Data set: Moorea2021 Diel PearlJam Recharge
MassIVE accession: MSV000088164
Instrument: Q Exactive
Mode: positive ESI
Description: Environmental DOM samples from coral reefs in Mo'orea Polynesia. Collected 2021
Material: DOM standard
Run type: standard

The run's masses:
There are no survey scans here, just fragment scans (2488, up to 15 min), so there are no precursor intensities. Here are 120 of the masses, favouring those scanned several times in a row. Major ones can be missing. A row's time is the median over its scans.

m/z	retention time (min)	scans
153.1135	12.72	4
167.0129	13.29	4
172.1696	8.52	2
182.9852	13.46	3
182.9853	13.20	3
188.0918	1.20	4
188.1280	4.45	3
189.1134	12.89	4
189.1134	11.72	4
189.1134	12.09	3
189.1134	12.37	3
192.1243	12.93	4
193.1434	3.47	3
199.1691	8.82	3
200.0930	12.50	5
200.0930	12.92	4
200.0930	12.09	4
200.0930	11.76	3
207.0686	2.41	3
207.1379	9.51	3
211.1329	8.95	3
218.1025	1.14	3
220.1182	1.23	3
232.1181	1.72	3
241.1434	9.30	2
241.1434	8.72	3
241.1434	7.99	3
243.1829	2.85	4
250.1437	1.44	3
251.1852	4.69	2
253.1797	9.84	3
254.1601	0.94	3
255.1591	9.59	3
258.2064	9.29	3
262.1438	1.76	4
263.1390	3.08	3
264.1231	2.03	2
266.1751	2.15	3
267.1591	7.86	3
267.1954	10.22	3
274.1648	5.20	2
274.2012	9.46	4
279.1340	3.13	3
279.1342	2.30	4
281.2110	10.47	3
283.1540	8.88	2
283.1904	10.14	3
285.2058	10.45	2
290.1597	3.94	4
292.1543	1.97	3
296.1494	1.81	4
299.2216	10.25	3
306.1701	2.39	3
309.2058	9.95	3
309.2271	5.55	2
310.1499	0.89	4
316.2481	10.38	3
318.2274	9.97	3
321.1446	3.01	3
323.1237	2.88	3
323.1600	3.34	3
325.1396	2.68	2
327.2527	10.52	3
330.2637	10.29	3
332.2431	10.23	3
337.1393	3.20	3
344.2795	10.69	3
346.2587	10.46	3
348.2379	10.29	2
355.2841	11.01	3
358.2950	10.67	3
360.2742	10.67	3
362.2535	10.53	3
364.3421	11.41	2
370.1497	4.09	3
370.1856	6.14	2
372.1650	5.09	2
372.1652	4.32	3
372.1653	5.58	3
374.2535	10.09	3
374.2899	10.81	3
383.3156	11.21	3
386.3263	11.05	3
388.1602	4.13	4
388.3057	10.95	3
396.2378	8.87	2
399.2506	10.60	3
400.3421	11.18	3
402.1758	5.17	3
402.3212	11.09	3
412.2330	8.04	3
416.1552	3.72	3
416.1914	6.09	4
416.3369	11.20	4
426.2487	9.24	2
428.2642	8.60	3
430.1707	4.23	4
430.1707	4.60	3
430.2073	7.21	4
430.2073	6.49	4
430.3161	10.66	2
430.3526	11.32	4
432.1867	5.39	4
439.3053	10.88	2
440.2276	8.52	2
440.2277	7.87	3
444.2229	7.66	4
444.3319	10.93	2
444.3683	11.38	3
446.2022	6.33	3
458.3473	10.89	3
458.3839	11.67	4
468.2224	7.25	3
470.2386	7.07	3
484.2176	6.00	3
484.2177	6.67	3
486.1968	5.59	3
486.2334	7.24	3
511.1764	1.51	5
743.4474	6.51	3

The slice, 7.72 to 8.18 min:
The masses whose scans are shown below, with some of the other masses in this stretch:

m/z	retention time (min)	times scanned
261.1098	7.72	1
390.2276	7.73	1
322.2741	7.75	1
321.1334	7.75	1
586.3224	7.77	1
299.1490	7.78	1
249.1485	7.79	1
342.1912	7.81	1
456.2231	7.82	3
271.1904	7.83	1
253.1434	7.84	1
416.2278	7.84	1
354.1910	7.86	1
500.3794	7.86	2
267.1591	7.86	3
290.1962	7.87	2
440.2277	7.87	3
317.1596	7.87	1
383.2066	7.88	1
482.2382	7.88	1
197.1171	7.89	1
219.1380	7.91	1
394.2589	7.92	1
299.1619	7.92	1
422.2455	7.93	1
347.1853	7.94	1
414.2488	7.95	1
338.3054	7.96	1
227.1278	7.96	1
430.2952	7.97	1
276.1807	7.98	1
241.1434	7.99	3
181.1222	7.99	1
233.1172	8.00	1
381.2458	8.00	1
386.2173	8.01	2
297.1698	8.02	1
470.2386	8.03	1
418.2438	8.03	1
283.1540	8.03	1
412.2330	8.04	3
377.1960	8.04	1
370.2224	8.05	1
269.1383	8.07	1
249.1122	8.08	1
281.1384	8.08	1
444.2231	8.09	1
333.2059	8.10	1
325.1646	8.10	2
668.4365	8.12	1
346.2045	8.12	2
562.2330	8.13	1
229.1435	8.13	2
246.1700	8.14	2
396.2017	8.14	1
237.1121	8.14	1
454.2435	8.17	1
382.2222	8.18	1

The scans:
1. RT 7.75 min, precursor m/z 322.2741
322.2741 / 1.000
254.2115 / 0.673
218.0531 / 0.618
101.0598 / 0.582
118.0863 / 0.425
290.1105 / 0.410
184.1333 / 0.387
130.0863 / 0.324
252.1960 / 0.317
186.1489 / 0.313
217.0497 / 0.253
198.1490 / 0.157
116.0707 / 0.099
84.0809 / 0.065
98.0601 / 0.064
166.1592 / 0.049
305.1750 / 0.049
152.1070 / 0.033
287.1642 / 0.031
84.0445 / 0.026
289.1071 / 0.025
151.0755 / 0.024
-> C20H36NO2+; most likely C20H35NO2 as [M+H]+. No structure assigned. A better scan would help confirm this.
Peak assignments:
84.0809 C5H10N+
98.0601 C5H8NO+
101.0598 C5H9O2+
116.0707 C5H10NO2+
118.0863 C5H12NO2+
130.0863 C6H12NO2+
152.1070 C9H14NO+
166.1592 C11H20N+
184.1333 C10H18NO2+
186.1489 C10H20NO2+
198.1490 C11H20NO2+
252.1960 C15H26NO2+
254.2115 C15H28NO2+
322.2741 C20H36NO2+ (precursor)

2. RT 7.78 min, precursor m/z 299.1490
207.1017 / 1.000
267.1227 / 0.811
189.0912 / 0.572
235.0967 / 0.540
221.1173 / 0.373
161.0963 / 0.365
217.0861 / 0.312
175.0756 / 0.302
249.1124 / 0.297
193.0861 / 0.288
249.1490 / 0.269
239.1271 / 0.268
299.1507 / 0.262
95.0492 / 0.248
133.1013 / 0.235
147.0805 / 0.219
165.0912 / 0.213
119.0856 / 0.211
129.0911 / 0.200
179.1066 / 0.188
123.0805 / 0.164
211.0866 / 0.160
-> C15H23O6+; most likely C15H22O6 as [M+H]+. No structure assigned.
Peak assignments:
95.0492 C6H7O+
119.0856 C9H11+
123.0805 C8H11O+
129.0911 C7H13O2+
133.1013 C10H13+
147.0805 C10H11O+
161.0963 C11H13O+
165.0912 C10H13O2+
179.1066 C11H15O2+
189.0912 C12H13O2+
193.0861 C11H13O3+
207.1017 C12H15O3+
217.0861 C13H13O3+
221.1173 C13H17O3+
235.0967 C13H15O4+
239.1271 C13H19O4+
249.1124 C14H17O4+
267.1227 C14H19O5+
299.1507 C15H23O6+ (precursor)

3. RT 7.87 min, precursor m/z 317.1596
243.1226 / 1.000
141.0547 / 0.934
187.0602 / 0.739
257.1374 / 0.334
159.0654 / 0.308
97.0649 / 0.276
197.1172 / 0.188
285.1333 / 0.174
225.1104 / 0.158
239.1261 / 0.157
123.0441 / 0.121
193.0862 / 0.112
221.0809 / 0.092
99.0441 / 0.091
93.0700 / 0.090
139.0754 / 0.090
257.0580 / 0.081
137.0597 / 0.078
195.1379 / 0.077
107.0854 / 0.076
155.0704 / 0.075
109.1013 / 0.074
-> C15H25O7+; most likely C15H24O7 as [M+H]+. No structure assigned.
Peak assignments:
93.0700 C7H9+
97.0649 C6H9O+
99.0441 C5H7O2+
107.0854 C8H11+
109.1013 C8H13+
123.0441 C7H7O2+
137.0597 C8H9O2+
139.0754 C8H11O2+
141.0547 C7H9O3+
155.0704 C8H11O3+
159.0654 C7H11O4+
187.0602 C8H11O5+
195.1379 C12H19O2+
197.1172 C11H17O3+
221.0809 C12H13O4+
243.1226 C12H19O5+
285.1333 C14H21O6+

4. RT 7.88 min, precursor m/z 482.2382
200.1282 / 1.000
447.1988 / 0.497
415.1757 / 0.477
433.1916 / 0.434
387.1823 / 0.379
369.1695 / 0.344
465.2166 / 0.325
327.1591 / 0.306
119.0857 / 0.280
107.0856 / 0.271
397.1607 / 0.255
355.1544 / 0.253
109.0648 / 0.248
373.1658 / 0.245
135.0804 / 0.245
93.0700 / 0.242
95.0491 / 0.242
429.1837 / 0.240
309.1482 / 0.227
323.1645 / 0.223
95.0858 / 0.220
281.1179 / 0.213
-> Composition C24H36NO9+; not identified further.
Peak assignments:
93.0700 C7H9+
95.0491 C6H7O+
95.0858 C7H11+
107.0856 C8H11+
109.0648 C7H9O+
119.0857 C9H11+
135.0804 C9H11O+
200.1282 C10H18NO3+
323.1645 C21H23O3+
355.1544 C21H23O5+
369.1695 C22H25O5+
373.1658 C21H25O6+
415.1757 C23H27O7+

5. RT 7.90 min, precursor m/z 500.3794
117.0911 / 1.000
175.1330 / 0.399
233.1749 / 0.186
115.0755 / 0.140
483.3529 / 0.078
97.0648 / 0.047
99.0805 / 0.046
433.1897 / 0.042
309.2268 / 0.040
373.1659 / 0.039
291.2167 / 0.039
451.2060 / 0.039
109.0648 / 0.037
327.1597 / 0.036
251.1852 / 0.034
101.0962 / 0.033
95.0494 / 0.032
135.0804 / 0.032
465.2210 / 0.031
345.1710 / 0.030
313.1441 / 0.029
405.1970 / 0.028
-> Likely PPG (8), CC(O)COC(C)COC(C)COC(C)COC(C)COC(C)COC(C)COC(C)CO (C24H50O9, [M+NH4]+). Likely class: Organooxygen compounds.
Peak assignments:
97.0648 C6H9O+
99.0805 C6H11O+
115.0755 C6H11O2+
117.0911 C6H13O2+
175.1330 C9H19O3+
233.1749 C12H25O4+
483.3529 C24H51O9+
Structure candidates for C24H50O9 [M+NH4]+, most likely first:
PPG (8), CC(O)COC(C)COC(C)COC(C)COC(C)COC(C)COC(C)COC(C)CO (0.74)
OCCCOCCCOCCCOCCCOCCCOCCCOCCCOCCCO (0.05)
CC(O)COC(C)COC(C)COC(C)COCC(C)OCC(C)OCC(C)OCC(C)O (0.04)
not listed (0.17)

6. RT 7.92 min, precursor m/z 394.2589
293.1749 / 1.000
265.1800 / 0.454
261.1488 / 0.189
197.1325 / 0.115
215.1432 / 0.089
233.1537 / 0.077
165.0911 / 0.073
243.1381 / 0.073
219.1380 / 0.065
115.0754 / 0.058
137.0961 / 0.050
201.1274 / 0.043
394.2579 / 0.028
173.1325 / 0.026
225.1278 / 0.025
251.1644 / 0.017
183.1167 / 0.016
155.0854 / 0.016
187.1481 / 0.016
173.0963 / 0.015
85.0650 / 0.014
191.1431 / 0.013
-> Formula candidates: C22H36NO5+, score 0.86. Assuming C22H36NO5+: peaks explained: 293.1749 C17H25O4+, 265.1800 C16H25O3+, 261.1488 C16H21O3+, 233.1537 C15H21O2+, 219.1380 C14H19O2+, 215.1432 C15H19O+, 201.1274 C14H17O+, 197.1325 C15H17+, 165.0911 C10H13O2+, 137.0961 C9H13O+, 115.0754 C6H11O2+.

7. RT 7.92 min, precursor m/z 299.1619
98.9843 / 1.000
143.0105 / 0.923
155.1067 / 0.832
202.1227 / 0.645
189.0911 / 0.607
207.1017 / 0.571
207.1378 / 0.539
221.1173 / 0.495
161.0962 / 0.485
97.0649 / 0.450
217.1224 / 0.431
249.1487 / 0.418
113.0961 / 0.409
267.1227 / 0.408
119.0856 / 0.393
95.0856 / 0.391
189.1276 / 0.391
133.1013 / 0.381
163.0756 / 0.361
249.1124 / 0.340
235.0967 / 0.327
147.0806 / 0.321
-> C12H28O6P+; most likely C12H27O6P as [M+H]+. No structure assigned. A better scan would help confirm this.
Peak assignments:
95.0856 C7H11+
97.0649 C6H9O+
98.9843 H4O4P+
113.0961 C7H13O+
119.0856 C9H11+
133.1013 C10H13+
143.0105 C2H8O5P+
147.0806 C10H11O+
155.1067 C9H15O2+
161.0962 C11H13O+
163.0756 C10H11O2+

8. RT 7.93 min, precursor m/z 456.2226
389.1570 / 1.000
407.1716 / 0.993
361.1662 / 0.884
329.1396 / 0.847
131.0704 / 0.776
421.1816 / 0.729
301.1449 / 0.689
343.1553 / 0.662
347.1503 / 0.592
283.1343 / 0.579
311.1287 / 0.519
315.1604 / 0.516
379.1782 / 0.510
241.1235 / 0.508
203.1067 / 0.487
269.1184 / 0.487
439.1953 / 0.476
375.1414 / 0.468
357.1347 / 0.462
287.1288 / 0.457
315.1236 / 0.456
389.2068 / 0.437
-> Composition C22H34NO9+; not identified further.

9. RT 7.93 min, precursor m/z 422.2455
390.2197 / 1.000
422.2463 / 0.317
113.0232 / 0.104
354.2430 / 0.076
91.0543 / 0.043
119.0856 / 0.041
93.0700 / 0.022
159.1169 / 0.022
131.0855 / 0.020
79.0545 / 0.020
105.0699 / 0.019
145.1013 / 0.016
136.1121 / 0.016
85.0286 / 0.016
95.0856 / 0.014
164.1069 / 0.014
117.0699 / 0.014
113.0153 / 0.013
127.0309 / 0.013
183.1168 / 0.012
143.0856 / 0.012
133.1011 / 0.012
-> Tentative composition C24H37ClNO3+. A better scan would help confirm this.
Peak assignments:
91.0543 C7H7+
113.0232 C5H5O3+
119.0856 C9H11+
354.2430 C23H32NO2+
390.2197 C23H33ClNO2+
422.2463 C24H37ClNO3+ (precursor)

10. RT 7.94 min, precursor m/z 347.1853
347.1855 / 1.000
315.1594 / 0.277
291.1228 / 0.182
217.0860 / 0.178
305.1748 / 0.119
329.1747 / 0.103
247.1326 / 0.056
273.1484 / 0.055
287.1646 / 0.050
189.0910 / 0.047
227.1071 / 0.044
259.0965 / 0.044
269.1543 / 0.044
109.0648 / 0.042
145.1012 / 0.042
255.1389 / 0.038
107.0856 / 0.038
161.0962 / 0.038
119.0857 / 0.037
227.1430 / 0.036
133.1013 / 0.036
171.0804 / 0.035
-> Composition C20H27O5+; not identified further.
Peak assignments:
107.0856 C8H11+
109.0648 C7H9O+
119.0857 C9H11+
133.1013 C10H13+
145.1012 C11H13+
161.0962 C11H13O+
171.0804 C12H11O+
189.0910 C12H13O2+
217.0860 C13H13O3+
227.1071 C15H15O2+
227.1430 C16H19O+
247.1326 C15H19O3+
255.1389 C17H19O2+
259.0965 C15H15O4+
269.1543 C18H21O2+
273.1484 C17H21O3+
287.1646 C18H23O3+
291.1228 C16H19O5+
305.1748 C18H25O4+
315.1594 C19H23O4+
329.1747 C20H25O4+
347.1855 C20H27O5+ (precursor)

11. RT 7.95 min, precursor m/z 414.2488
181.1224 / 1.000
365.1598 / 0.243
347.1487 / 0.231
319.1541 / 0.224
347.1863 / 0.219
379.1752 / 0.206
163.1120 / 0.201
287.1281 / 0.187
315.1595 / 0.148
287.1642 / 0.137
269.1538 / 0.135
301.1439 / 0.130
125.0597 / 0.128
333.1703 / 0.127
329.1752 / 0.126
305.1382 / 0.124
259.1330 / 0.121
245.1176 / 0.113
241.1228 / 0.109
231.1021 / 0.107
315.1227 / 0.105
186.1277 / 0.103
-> C21H36NO7+; most likely C21H32O7 as [M+NH4]+. No structure assigned.
Peak assignments:
125.0597 C7H9O2+
163.1120 C11H15O+
181.1224 C11H17O2+
186.1277 C13H16N+
269.1538 C18H21O2+
287.1642 C18H23O3+
301.1439 C18H21O4+
315.1595 C19H23O4+
319.1541 C18H23O5+
329.1752 C20H25O4+
333.1703 C19H25O5+
347.1863 C20H27O5+

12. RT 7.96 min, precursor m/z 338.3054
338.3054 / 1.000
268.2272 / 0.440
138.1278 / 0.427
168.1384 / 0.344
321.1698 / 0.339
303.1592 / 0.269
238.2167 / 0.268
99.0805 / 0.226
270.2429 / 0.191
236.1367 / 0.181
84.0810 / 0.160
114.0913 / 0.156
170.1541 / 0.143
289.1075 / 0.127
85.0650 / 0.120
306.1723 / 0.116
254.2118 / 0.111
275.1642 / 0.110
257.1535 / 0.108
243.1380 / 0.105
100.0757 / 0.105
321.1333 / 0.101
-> Composition C21H40NO2+; not identified further.
Peak assignments:
84.0810 C5H10N+
85.0650 C5H9O+
99.0805 C6H11O+
100.0757 C5H10NO+
114.0913 C6H12NO+
138.1278 C9H16N+
168.1384 C10H18NO+
170.1541 C10H20NO+
238.2167 C15H28NO+
254.2118 C15H28NO2+
268.2272 C16H30NO2+
270.2429 C16H32NO2+
338.3054 C21H40NO2+ (precursor)

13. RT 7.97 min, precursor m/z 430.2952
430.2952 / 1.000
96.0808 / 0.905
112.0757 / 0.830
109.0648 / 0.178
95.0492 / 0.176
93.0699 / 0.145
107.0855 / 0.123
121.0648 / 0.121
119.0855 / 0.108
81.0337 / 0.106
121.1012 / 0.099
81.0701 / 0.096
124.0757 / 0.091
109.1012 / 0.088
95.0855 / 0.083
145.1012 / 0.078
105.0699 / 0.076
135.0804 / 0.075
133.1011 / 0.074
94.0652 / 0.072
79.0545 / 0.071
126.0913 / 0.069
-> Composition C26H40NO4+; not identified further.
Peak assignments:
79.0545 C6H7+
81.0337 C5H5O+
81.0701 C6H9+
93.0699 C7H9+
94.0652 C6H8N+
95.0492 C6H7O+
95.0855 C7H11+
96.0808 C6H10N+
105.0699 C8H9+
107.0855 C8H11+
109.0648 C7H9O+
109.1012 C8H13+
112.0757 C6H10NO+
119.0855 C9H11+
121.0648 C8H9O+
121.1012 C9H13+
124.0757 C7H10NO+
126.0913 C7H12NO+
133.1011 C10H13+
135.0804 C9H11O+
145.1012 C11H13+
430.2952 C26H40NO4+ (precursor)

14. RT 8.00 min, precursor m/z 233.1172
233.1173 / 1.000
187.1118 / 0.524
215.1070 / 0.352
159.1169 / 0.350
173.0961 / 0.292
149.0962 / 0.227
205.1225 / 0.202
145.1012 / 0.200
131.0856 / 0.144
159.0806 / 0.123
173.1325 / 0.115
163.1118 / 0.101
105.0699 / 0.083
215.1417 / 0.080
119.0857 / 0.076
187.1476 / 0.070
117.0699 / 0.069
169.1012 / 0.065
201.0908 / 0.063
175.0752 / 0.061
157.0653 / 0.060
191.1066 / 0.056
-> Composition C14H17O3+; not identified further.
Peak assignments:
105.0699 C8H9+
117.0699 C9H9+
119.0857 C9H11+
131.0856 C10H11+
145.1012 C11H13+
149.0962 C10H13O+
157.0653 C11H9O+
159.0806 C11H11O+
159.1169 C12H15+
163.1118 C11H15O+
169.1012 C13H13+
173.0961 C12H13O+
175.0752 C11H11O2+
187.1118 C13H15O+
191.1066 C12H15O2+
201.0908 C13H13O2+
205.1225 C13H17O2+
215.1070 C14H15O2+
233.1173 C14H17O3+ (precursor)

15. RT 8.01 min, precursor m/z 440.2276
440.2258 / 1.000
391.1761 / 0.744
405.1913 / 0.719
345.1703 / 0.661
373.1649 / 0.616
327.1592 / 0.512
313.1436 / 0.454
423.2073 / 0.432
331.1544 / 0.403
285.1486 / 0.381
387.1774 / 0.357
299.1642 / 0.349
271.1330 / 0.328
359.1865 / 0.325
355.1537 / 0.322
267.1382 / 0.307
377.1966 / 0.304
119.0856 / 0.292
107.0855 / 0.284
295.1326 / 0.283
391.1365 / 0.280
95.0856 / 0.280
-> C22H34NO8+; most likely C22H30O8 as [M+NH4]+. No structure assigned.
Peak assignments:
95.0856 C7H11+
107.0855 C8H11+
119.0856 C9H11+
295.1326 C19H19O3+
299.1642 C19H23O3+
313.1436 C19H21O4+
327.1592 C20H23O4+
331.1544 C19H23O5+
345.1703 C20H25O5+
355.1537 C21H23O5+
359.1865 C21H27O5+
373.1649 C21H25O6+
377.1966 C21H29O6+
391.1761 C21H27O7+
405.1913 C22H29O7+
440.2258 C22H34NO8+ (precursor)

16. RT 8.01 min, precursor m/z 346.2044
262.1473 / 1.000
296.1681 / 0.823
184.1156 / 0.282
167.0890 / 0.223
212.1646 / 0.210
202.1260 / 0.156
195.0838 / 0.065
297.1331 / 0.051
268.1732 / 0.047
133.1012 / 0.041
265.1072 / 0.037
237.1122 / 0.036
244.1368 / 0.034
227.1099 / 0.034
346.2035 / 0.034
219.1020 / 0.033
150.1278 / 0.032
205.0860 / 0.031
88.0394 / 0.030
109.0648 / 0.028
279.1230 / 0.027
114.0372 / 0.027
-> C17H32NO4S+; most likely C17H31NO4S as [M+H]+. No structure assigned.
Peak assignments:
133.1012 C10H13+
167.0890 C10H15S+
184.1156 C10H18NS+
202.1260 C10H20NOS+
212.1646 C12H22NO2+
262.1473 C12H24NO3S+
268.1732 C15H26NOS+
296.1681 C16H26NO2S+
346.2035 C17H32NO4S+ (precursor)

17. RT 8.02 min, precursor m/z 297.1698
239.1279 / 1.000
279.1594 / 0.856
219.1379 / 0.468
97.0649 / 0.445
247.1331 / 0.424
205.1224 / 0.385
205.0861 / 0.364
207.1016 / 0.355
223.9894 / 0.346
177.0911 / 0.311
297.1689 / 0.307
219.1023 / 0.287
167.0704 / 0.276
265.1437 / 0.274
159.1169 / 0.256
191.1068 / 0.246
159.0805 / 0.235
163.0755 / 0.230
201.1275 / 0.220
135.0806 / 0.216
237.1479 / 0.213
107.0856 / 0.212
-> Composition C16H25O5+; not identified further.
Peak assignments:
97.0649 C6H9O+
107.0856 C8H11+
135.0806 C9H11O+
159.0805 C11H11O+
159.1169 C12H15+
163.0755 C10H11O2+
167.0704 C9H11O3+
177.0911 C11H13O2+
191.1068 C12H15O2+
201.1275 C14H17O+
205.1224 C13H17O2+
207.1016 C12H15O3+
219.1023 C13H15O3+
219.1379 C14H19O2+
237.1479 C14H21O3+
239.1279 C13H19O4+
247.1331 C15H19O3+
265.1437 C15H21O4+
279.1594 C16H23O4+
297.1689 C16H25O5+ (precursor)
Structure candidates for C16H24O5 [M+H]+, most likely first:
COC1=C(C)C2CCC(C)C3CCC4(C)OOC23C(O1)O4 (0.07)
COC(=O)C1=CC(O)C23OOC1CC2(C)CCC3C(C)C (0.03)
not listed (0.90)

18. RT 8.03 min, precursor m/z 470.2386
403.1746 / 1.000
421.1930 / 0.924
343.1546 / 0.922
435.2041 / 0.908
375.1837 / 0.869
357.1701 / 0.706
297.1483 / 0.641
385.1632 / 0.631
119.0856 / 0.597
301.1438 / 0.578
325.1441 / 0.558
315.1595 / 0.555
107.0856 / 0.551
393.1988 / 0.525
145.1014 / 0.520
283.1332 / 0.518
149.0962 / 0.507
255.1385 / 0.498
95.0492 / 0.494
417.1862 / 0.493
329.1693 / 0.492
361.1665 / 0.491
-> Composition C23H36NO9+; not identified further.
Peak assignments:
95.0492 C6H7O+
107.0856 C8H11+
119.0856 C9H11+
145.1014 C11H13+
149.0962 C10H13O+
255.1385 C17H19O2+
325.1441 C20H21O4+
343.1546 C20H23O5+
357.1701 C21H25O5+
403.1746 C22H27O7+

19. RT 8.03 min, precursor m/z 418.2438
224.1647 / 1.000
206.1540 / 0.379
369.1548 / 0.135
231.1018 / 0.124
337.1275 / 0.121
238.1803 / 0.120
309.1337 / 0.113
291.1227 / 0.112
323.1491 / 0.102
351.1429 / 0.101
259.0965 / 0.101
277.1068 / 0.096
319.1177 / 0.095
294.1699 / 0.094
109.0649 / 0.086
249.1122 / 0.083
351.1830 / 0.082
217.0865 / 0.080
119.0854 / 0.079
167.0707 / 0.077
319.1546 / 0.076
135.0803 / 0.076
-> Formula candidates: C20H36NO8+, score 0.28. Losses from the precursor: C6H12O6 to 238.1803. Small ions: 167.0707 C9H11O3+, 135.0803 C9H11O+, 119.0854 C9H11+, 109.0649 C7H9O+.

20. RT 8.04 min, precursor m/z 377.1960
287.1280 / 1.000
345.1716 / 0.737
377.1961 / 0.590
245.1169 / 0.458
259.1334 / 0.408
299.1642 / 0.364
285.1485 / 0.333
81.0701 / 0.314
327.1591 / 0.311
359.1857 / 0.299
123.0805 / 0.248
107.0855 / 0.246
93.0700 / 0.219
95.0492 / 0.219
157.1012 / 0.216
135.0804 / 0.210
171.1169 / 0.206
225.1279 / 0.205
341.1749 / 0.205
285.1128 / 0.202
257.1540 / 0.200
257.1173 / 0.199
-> Composition C21H29O6+; not identified further.
Peak assignments:
81.0701 C6H9+
93.0700 C7H9+
95.0492 C6H7O+
107.0855 C8H11+
123.0805 C8H11O+
135.0804 C9H11O+
157.1012 C12H13+
171.1169 C13H15+
225.1279 C16H17O+
245.1169 C15H17O3+
257.1173 C16H17O3+
257.1540 C17H21O2+
259.1334 C16H19O3+
285.1485 C18H21O3+
287.1280 C17H19O4+
299.1642 C19H23O3+
327.1591 C20H23O4+
341.1749 C21H25O4+
359.1857 C21H27O5+
377.1961 C21H29O6+ (precursor)

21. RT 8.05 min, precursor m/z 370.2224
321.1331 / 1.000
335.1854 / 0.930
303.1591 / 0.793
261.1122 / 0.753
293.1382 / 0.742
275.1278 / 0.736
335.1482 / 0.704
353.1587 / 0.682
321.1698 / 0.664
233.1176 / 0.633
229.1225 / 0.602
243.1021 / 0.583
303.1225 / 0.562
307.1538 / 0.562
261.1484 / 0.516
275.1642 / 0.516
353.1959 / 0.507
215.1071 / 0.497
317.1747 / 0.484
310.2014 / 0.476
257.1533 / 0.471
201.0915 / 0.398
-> Composition C19H32NO6+; not identified further.
Peak assignments:
201.0915 C13H13O2+
257.1533 C17H21O2+
261.1484 C16H21O3+
275.1278 C16H19O4+
275.1642 C17H23O3+
293.1382 C16H21O5+
303.1591 C18H23O4+
307.1538 C17H23O5+
310.2014 C17H28NO4+
317.1747 C19H25O4+
321.1698 C18H25O5+
335.1854 C19H27O5+
353.1959 C19H29O6+

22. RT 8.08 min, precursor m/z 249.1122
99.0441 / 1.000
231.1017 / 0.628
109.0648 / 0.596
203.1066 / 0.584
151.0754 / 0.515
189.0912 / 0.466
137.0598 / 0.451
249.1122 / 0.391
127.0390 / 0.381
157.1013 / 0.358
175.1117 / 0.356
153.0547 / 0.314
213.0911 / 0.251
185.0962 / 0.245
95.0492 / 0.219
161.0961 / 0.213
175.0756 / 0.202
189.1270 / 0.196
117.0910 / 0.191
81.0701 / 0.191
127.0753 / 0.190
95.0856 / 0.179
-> Composition C14H17O4+; not identified further.
Peak assignments:
81.0701 C6H9+
95.0492 C6H7O+
95.0856 C7H11+
99.0441 C5H7O2+
109.0648 C7H9O+
117.0910 C6H13O2+
127.0390 C6H7O3+
127.0753 C7H11O2+
137.0598 C8H9O2+
151.0754 C9H11O2+
153.0547 C8H9O3+
157.1013 C12H13+
161.0961 C11H13O+
175.0756 C11H11O2+
175.1117 C12H15O+
185.0962 C13H13O+
189.0912 C12H13O2+
203.1066 C13H15O2+
213.0911 C14H13O2+
231.1017 C14H15O3+
249.1122 C14H17O4+ (precursor)

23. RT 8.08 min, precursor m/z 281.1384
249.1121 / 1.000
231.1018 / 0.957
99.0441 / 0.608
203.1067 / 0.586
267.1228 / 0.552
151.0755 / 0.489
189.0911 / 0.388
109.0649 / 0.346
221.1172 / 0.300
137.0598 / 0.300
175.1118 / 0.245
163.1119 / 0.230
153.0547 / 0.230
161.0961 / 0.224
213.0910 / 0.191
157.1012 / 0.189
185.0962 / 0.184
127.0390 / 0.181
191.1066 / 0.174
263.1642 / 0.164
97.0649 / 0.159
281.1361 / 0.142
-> C15H21O5+; most likely C15H20O5 as [M+H]+. No structure assigned.
Peak assignments:
97.0649 C6H9O+
99.0441 C5H7O2+
109.0649 C7H9O+
127.0390 C6H7O3+
137.0598 C8H9O2+
151.0755 C9H11O2+
153.0547 C8H9O3+
157.1012 C12H13+
161.0961 C11H13O+
163.1119 C11H15O+
175.1118 C12H15O+
185.0962 C13H13O+
189.0911 C12H13O2+
191.1066 C12H15O2+
203.1067 C13H15O2+
213.0910 C14H13O2+
221.1172 C13H17O3+
231.1018 C14H15O3+
249.1121 C14H17O4+
267.1228 C14H19O5+
281.1361 C15H21O5+ (precursor)

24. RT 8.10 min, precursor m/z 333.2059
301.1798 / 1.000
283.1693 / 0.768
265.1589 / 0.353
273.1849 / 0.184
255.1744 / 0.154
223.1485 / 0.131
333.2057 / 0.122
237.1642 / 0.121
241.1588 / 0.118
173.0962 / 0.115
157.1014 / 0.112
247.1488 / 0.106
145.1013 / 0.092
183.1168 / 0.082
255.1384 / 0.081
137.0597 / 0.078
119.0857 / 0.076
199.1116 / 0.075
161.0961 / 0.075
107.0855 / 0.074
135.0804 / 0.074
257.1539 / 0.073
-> Composition C20H29O4+; not identified further.
Peak assignments:
107.0855 C8H11+
119.0857 C9H11+
135.0804 C9H11O+
137.0597 C8H9O2+
145.1013 C11H13+
157.1014 C12H13+
161.0961 C11H13O+
173.0962 C12H13O+
183.1168 C14H15+
199.1116 C14H15O+
223.1485 C17H19+
237.1642 C18H21+
241.1588 C17H21O+
247.1488 C19H19+
255.1384 C17H19O2+
255.1744 C18H23O+
257.1539 C17H21O2+
265.1589 C19H21O+
273.1849 C18H25O2+
283.1693 C19H23O2+
301.1798 C19H25O3+
333.2057 C20H29O4+ (precursor)

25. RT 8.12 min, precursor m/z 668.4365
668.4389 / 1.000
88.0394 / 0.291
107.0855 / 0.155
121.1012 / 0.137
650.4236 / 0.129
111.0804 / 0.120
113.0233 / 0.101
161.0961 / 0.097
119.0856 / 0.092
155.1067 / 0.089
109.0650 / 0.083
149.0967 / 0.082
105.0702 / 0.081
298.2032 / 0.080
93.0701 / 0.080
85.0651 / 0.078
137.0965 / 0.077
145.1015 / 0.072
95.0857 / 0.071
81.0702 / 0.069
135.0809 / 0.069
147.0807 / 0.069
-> Composition C36H62NO10+; not identified further.
Peak assignments:
81.0702 C6H9+
85.0651 C5H9O+
88.0394 C3H6NO2+
93.0701 C7H9+
95.0857 C7H11+
105.0702 C8H9+
107.0855 C8H11+
109.0650 C7H9O+
111.0804 C7H11O+
113.0233 C5H5O3+
119.0856 C9H11+
121.1012 C9H13+
135.0809 C9H11O+
137.0965 C9H13O+
145.1015 C11H13+
147.0807 C10H11O+
149.0967 C10H13O+
155.1067 C9H15O2+
161.0961 C11H13O+
668.4389 C36H62NO10+ (precursor)

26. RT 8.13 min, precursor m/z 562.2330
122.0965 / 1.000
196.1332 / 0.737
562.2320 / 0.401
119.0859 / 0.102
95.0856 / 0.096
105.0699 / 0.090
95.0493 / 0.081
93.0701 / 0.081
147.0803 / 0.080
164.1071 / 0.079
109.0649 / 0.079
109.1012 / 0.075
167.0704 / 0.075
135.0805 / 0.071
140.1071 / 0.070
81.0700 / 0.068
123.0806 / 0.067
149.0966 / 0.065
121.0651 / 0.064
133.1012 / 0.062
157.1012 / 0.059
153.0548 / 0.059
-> Formula candidates: C21H40NO16+, score 0.37. Small ions: 167.0704 C9H11O3+, 164.1071 C10H14NO+, 157.1012 C12H13+, 153.0548 C8H9O3+, 149.0966 C10H13O+, 140.1071 C8H14NO+, 135.0805 C9H11O+, 133.1012 C10H13+, 123.0806 C8H11O+, 122.0965 C8H12N+, 121.0651 C8H9O+, 119.0859 C9H11+, 109.1012 C8H13+, 109.0649 C7H9O+, 105.0699 C8H9+, 95.0856 C7H11+, 95.0493 C6H7O+, 93.0701 C7H9+, 81.0700 C6H9+.

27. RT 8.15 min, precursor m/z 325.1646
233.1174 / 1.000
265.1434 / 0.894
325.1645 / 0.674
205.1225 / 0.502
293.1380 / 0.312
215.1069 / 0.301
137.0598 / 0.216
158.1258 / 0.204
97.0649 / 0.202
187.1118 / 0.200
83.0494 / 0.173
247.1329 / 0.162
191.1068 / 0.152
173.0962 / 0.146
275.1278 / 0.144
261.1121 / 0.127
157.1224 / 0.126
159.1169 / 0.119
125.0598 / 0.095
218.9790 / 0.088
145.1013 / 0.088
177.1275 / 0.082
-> C17H25O6+; most likely C17H24O6 as [M+H]+. No structure assigned.
Peak assignments:
83.0494 C5H7O+
97.0649 C6H9O+
125.0598 C7H9O2+
137.0598 C8H9O2+
145.1013 C11H13+
157.1224 C9H17O2+
159.1169 C12H15+
173.0962 C12H13O+
177.1275 C12H17O+
187.1118 C13H15O+
191.1068 C12H15O2+
205.1225 C13H17O2+
215.1069 C14H15O2+
233.1174 C14H17O3+
247.1329 C15H19O3+
261.1121 C15H17O4+
265.1434 C15H21O4+
275.1278 C16H19O4+
293.1380 C16H21O5+
325.1645 C17H25O6+ (precursor)

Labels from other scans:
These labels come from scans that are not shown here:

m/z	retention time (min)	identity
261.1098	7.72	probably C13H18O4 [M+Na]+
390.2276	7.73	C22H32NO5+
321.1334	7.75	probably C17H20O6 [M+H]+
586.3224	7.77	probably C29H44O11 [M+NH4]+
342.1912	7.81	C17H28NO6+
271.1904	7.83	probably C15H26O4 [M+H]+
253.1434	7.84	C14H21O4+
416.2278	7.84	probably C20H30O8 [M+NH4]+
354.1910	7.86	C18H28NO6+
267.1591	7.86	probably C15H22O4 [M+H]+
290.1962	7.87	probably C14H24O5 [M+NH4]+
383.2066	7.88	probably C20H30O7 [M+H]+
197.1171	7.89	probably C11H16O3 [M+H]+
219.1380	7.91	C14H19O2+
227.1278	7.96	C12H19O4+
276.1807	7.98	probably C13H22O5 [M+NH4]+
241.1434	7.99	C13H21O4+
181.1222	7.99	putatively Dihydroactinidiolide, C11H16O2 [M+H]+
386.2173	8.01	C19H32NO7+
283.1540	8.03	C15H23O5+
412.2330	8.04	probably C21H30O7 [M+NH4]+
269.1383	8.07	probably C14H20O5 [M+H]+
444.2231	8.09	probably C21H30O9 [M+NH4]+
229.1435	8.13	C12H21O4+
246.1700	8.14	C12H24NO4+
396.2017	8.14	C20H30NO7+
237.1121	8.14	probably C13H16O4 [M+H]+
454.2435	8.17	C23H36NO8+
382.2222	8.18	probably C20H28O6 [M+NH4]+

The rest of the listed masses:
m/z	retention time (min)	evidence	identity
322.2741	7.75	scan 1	probably C20H35NO2 [M+H]+
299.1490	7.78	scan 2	probably C15H22O6 [M+H]+
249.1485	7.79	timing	probably [M+H-H2O]+ of the molecule that gives 267.1591 (C15H22O4)
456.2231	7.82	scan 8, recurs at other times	probably C22H34NO9+ (perhaps background, or a peak's tail)
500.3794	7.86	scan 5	likely PPG (8), C24H50O9 [M+NH4]+, usually a lab contaminant
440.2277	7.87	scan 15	probably C22H30O8 [M+NH4]+
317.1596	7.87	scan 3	probably C15H24O7 [M+H]+
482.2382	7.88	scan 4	C24H36NO9+
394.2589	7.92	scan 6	not assigned
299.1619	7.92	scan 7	probably C12H27O6P [M+H]+
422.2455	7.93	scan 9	tentatively C24H37ClNO3+
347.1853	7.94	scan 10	C20H27O5+
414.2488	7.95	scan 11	probably C21H32O7 [M+NH4]+
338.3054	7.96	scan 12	C21H40NO2+
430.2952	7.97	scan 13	C26H40NO4+
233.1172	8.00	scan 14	C14H17O3+
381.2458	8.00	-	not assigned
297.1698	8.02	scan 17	C16H25O5+
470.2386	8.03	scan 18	C23H36NO9+
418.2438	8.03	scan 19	not assigned
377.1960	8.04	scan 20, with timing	probably [M+H-H2O]+ of the molecule that gives 412.2330 (C21H30O7)
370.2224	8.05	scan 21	C19H32NO6+
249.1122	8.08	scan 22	C14H17O4+
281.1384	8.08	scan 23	probably C15H20O5 [M+H]+
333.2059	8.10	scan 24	C20H29O4+
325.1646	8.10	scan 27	probably C17H24O6 [M+H]+
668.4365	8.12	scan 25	C36H62NO10+
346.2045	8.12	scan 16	probably C17H31NO4S [M+H]+
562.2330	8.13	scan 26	not assigned

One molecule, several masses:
- At 7.86 min, 2 masses probably come from one molecule, C15H22O4: 267.1591 [M+H]+ and 249.1485 [M+H-H2O]+.
- At 8.04 min, 2 masses probably come from one molecule, C21H30O7: 412.2330 [M+NH4]+ and 377.1960 [M+H-H2O]+.